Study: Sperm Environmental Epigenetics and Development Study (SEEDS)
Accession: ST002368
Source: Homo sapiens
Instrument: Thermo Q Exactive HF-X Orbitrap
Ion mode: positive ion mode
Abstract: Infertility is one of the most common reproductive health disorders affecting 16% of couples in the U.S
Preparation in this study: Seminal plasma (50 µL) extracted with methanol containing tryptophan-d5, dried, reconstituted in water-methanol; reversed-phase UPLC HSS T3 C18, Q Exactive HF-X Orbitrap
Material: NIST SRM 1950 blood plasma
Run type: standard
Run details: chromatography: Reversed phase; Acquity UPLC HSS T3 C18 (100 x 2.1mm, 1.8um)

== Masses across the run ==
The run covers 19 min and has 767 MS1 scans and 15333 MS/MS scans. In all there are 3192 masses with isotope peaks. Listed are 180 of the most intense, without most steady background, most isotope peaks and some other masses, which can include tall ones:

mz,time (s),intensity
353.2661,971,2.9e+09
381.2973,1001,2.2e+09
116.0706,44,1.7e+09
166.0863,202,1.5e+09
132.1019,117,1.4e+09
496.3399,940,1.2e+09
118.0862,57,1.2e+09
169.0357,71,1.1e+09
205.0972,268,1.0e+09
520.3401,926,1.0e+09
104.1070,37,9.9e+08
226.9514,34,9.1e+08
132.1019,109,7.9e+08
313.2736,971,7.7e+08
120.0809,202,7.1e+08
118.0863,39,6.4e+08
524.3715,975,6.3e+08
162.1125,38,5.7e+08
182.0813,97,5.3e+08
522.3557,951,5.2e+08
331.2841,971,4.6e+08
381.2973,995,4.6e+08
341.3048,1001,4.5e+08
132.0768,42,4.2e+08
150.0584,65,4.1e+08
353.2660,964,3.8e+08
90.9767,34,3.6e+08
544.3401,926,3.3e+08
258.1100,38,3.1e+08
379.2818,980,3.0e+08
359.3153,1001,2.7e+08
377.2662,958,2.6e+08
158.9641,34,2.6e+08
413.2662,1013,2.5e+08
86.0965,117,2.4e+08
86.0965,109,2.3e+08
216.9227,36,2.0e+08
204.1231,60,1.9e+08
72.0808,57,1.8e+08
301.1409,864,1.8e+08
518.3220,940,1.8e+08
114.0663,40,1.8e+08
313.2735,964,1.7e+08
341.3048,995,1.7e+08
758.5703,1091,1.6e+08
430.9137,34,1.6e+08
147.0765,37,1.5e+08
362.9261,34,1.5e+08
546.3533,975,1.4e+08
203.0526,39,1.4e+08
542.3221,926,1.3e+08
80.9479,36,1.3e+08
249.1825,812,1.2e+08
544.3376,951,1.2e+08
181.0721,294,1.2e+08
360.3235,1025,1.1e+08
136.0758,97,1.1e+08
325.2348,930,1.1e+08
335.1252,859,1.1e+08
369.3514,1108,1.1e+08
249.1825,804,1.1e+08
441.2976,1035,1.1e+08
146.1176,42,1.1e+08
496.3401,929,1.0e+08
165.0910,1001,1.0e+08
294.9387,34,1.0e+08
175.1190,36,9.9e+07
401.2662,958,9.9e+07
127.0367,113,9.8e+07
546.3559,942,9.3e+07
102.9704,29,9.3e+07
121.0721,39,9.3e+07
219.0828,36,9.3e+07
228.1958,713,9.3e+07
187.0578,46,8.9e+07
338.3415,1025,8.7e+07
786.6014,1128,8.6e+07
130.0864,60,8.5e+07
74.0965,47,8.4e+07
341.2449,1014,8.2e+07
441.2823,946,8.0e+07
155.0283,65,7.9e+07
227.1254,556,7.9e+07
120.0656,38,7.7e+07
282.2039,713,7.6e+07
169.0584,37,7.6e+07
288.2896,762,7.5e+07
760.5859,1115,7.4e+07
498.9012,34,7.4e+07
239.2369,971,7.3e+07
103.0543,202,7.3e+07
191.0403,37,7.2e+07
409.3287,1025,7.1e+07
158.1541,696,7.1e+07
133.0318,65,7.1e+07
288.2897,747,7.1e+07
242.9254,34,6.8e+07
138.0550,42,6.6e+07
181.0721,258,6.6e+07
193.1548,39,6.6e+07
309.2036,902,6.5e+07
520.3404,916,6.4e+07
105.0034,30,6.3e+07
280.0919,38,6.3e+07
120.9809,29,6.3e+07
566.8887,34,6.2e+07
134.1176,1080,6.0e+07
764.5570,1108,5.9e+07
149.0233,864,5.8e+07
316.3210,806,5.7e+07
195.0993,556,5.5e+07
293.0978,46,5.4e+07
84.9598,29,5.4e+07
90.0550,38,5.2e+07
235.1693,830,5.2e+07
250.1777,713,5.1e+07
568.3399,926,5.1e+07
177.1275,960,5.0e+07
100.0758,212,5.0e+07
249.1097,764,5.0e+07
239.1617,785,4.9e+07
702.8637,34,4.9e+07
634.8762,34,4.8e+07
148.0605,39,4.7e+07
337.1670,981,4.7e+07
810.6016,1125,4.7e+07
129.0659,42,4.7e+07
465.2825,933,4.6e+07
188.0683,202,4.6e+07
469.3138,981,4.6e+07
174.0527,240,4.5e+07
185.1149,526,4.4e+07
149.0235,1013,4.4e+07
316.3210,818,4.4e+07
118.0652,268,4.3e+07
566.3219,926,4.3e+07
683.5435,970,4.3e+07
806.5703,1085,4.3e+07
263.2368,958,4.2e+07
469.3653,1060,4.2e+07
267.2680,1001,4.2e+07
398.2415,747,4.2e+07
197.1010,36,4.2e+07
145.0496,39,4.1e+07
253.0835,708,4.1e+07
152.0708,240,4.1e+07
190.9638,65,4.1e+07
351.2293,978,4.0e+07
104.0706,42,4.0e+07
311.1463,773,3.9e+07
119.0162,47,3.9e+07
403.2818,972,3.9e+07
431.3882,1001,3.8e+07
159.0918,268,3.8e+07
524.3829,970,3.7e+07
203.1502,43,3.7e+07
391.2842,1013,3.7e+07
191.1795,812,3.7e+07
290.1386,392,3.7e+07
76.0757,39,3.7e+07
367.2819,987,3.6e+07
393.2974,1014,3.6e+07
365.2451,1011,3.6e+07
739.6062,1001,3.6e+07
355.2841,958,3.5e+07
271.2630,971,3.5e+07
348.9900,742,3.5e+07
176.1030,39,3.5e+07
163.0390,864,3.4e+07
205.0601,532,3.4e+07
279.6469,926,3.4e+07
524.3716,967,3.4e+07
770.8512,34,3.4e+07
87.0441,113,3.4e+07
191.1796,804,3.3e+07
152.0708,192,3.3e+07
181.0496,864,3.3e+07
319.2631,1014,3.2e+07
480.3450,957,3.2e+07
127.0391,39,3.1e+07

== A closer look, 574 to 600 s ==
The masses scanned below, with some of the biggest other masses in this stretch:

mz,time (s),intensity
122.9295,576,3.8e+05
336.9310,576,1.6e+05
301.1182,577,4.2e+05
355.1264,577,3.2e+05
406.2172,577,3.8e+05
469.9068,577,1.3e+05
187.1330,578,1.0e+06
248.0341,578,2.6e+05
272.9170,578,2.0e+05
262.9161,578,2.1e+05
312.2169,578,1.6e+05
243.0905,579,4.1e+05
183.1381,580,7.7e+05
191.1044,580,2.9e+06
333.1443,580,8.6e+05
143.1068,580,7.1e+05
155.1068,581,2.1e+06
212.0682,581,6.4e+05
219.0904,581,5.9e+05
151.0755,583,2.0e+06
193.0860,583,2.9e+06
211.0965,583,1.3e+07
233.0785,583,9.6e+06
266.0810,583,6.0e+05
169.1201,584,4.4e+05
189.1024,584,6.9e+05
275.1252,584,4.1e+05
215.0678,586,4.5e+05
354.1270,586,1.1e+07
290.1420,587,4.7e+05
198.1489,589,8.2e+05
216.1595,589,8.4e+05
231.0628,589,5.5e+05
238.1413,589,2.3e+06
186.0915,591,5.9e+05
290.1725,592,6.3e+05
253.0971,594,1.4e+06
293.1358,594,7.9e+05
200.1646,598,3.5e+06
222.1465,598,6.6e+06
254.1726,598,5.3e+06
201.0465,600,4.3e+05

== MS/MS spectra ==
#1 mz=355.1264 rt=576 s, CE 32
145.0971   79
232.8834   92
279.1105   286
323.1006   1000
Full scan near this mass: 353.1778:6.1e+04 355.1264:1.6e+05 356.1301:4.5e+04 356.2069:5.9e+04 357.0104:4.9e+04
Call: C17H20N2NaO5+; most likely C17H20N2O5 as [M+Na]+. No structure assigned. Another ion of the same compound would help confirm this.
Peak formulas, by exact mass: 323.1006 C16H16N2NaO4+ (CH4O lost); 279.1105 C15H16N2NaO2+ (C2H4O3 lost); 145.0971 C6H13N2O2+

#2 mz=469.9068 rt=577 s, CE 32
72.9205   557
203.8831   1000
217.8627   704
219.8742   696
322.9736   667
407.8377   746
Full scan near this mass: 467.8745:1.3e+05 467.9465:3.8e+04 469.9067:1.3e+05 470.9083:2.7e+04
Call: Likely inorganic or metal-containing ion.

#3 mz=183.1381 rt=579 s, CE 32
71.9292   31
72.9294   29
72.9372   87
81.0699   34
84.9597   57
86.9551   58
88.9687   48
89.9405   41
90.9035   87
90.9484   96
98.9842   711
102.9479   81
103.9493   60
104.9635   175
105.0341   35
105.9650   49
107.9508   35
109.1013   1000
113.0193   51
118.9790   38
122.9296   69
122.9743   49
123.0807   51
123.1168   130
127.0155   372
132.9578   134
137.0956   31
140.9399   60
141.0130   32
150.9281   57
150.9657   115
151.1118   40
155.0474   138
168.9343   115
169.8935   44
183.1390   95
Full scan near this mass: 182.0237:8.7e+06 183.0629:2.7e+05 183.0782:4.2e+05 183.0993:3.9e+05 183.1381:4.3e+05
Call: Best ion formula, uncertain: C11H19O2+. This spectrum alone may not be enough to confirm it. Much of the strong signal is not assigned to this ion. The spectrum may be mixed.

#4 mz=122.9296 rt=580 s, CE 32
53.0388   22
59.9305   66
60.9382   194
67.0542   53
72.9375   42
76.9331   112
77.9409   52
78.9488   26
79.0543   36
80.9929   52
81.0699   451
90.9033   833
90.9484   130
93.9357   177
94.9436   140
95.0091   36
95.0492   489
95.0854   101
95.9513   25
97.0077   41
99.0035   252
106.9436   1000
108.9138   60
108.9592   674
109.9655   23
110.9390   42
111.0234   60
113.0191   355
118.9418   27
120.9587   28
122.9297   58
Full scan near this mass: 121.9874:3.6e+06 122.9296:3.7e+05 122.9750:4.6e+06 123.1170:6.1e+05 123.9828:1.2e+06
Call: Neutral losses: CH4O to 90.9033. The spectrum may be mixed.

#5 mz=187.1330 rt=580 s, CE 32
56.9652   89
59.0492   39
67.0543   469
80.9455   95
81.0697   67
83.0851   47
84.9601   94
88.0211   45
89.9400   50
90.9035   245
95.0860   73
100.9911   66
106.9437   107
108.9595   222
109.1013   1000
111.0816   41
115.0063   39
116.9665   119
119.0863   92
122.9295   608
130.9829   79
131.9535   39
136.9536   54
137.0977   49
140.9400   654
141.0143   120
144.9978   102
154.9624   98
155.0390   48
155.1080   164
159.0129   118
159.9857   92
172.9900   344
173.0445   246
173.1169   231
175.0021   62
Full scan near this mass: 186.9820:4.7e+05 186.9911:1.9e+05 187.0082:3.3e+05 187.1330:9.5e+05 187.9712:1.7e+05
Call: C10H19O3+; most likely C10H18O3 as [M+H]+. No structure assigned. Much of the strong signal is not assigned to this ion. The spectrum may be mixed.

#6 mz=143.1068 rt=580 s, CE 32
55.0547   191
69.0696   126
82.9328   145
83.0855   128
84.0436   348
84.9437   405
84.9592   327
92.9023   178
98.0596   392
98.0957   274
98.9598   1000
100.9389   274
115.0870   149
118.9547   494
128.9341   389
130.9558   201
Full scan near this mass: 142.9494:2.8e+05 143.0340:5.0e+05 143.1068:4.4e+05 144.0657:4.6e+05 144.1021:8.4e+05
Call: Ion formula C8H15O2+; adduct and structure open. This scan alone may not settle the call. The spectrum may be mixed.

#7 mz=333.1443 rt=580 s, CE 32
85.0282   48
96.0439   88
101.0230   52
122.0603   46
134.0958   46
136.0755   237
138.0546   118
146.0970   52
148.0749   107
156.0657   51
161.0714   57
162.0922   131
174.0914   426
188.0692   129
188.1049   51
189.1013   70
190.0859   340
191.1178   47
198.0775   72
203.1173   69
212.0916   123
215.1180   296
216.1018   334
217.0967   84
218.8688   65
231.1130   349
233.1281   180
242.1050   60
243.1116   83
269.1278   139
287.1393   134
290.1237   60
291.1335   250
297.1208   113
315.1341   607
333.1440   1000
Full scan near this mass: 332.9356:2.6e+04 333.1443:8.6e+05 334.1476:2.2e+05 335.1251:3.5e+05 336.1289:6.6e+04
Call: Best ion formula, uncertain: C17H21N2O5+.
Peak formulas, by exact mass: 333.1440 C17H21N2O5+ (precursor); 315.1341 C17H19N2O4+ (H2O lost); 291.1335 C15H19N2O4+ (C2H2O lost); 287.1393 C16H19N2O3+ (CH2O2 lost); 269.1278 C16H17N2O2+ (CH2O2 + H2O lost); 233.1281 C13H17N2O2+; 231.1130 C13H15N2O2+; 217.0967 C12H13N2O2+; 216.1018 C13H14NO2+; 215.1180 C13H15N2O+; 212.0916 C10H14NO4+; 203.1173 C12H15N2O+; 191.1178 C11H15N2O+; 190.0859 C11H12NO2+; 174.0914 C11H12NO+; 162.0922 C10H12NO+; 161.0714 C9H9N2O+; 156.0657 C7H10NO3+; 148.0749 C9H10NO+; 146.0970 C10H12N+; 138.0546 C7H8NO2+; 136.0755 C8H10NO+; 134.0958 C9H12N+; 122.0603 C7H8NO+; 101.0230 C4H5O3+; 96.0439 C5H6NO+; 85.0282 C4H5O2+

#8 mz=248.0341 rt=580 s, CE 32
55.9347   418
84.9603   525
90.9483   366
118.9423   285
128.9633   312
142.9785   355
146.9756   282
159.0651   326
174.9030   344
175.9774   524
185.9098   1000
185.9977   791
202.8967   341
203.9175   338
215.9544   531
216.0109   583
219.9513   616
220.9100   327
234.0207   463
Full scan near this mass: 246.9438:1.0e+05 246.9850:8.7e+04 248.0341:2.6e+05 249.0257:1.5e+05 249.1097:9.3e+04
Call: Likely inorganic or metal-containing ion.

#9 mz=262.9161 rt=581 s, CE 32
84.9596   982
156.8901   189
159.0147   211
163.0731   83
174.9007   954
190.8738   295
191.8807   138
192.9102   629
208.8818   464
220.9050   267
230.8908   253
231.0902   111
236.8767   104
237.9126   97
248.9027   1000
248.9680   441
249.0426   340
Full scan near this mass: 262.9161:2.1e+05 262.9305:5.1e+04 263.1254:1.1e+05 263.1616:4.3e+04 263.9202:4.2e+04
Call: Likely inorganic or metal-containing ion.

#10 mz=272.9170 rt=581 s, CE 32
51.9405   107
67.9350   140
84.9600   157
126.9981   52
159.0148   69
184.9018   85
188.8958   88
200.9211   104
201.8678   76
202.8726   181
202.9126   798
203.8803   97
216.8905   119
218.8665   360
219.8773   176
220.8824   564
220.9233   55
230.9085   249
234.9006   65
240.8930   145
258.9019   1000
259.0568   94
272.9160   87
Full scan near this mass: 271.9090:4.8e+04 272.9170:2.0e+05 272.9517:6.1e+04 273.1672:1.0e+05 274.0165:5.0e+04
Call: Likely inorganic or metal-containing ion. The spectrum may be mixed.

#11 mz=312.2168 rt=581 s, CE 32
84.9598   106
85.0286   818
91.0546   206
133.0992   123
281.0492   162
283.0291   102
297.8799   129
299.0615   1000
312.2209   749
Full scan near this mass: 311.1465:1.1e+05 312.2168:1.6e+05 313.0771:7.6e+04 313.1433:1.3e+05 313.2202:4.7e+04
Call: Small ions: 91.0546 C7H7+, 85.0286 C4H5O2+. Commonly read as 91.0546 (benzyl or tropylium), though other structures fit.

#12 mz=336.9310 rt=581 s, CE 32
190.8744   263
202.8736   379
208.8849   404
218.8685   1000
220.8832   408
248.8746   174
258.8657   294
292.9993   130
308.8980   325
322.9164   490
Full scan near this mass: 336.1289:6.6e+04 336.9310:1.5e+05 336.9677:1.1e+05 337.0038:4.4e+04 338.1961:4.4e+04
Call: Likely inorganic or metal-containing ion. The spectrum may be mixed.

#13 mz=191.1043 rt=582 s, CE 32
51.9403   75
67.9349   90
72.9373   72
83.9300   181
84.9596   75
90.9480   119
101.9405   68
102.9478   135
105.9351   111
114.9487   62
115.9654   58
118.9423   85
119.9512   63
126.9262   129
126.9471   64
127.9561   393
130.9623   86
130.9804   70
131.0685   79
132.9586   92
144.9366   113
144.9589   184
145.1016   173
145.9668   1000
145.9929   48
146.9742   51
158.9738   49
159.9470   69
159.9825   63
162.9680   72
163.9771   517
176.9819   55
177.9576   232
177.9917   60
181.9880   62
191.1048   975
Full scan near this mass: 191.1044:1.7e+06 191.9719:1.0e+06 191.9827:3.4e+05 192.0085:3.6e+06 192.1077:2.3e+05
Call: Likely inorganic or metal-containing ion.

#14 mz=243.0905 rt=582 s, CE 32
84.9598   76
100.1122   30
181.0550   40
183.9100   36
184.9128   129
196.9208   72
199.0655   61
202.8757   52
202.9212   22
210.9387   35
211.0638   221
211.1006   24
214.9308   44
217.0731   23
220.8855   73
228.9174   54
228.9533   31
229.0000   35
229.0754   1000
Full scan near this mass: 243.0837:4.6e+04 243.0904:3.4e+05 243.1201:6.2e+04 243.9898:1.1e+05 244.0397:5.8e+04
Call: Likely metal adduct ion. This scan alone may not settle the call.

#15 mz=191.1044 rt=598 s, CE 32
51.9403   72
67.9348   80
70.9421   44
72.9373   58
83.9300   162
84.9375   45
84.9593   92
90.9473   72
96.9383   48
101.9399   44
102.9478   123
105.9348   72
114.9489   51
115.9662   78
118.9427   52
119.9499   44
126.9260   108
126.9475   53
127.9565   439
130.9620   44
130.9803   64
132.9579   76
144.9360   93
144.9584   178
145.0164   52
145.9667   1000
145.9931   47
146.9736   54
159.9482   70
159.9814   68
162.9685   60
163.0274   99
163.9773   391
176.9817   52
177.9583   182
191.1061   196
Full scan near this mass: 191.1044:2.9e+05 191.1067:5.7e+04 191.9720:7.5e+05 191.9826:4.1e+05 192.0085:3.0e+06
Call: Likely inorganic or metal-containing ion. The spectrum may be mixed.

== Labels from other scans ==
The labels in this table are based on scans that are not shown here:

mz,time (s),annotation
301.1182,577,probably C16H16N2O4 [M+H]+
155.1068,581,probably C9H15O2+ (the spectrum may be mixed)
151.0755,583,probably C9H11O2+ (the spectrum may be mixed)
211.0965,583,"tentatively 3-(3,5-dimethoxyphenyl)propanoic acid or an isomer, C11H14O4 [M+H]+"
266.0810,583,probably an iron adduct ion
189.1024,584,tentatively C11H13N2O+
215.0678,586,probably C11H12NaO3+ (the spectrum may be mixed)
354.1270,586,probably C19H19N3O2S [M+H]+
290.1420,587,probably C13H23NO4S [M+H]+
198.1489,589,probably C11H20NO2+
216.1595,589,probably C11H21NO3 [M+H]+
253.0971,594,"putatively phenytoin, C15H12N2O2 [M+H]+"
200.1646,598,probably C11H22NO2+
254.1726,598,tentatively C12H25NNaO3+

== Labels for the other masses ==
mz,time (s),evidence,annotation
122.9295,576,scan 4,unassigned
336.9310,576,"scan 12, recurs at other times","probably an inorganic or metal-containing ion (perhaps background, or a peak's tail)"
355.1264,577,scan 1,probably C17H20N2O5 [M+Na]+
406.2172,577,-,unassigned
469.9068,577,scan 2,probably an inorganic or metal-containing ion
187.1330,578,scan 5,probably C10H18O3 [M+H]+ (the spectrum may be mixed)
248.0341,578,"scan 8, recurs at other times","probably an inorganic or metal-containing ion (perhaps background, or a peak's tail)"
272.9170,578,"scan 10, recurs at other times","probably an inorganic or metal-containing ion (perhaps background, or a peak's tail)"
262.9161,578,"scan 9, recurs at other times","probably an inorganic or metal-containing ion (perhaps background, or a peak's tail)"
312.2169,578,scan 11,unassigned
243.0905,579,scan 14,probably a metal adduct ion
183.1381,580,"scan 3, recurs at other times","tentatively C11H19O2+ (the spectrum may be mixed) (perhaps background, or a peak's tail)"
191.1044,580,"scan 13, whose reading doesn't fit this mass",unassigned
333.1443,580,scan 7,tentatively C17H21N2O5+
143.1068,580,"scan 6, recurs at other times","probably C8H15O2+ (the spectrum may be mixed) (perhaps background, or a peak's tail)"
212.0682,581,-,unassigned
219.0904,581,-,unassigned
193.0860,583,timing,"probably [M+H-H2O]+ of the molecule that gives 211.0965 (tentatively 3-(3,5-dimethoxyphenyl)propanoic acid or an isomer)"
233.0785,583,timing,"probably [M+Na]+ of the molecule that gives 211.0965 (tentatively 3-(3,5-dimethoxyphenyl)propanoic acid or an isomer)"
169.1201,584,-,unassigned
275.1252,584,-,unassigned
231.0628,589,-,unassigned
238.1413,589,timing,probably [M+Na]+ of the molecule that gives 216.1595 (C11H21NO3)
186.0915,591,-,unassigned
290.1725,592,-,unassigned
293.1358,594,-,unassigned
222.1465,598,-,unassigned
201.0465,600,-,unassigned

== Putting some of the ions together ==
- At 583 s, 3 masses probably come from one molecule, tentatively 3-(3,5-dimethoxyphenyl)propanoic acid or an isomer (C11H14O4): 211.0965 [M+H]+, 233.0785 [M+Na]+ and 193.0860 [M+H-H2O]+.
- At 589 s, 2 masses probably come from one molecule, C11H21NO3: 216.1595 [M+H]+ and 238.1413 [M+Na]+.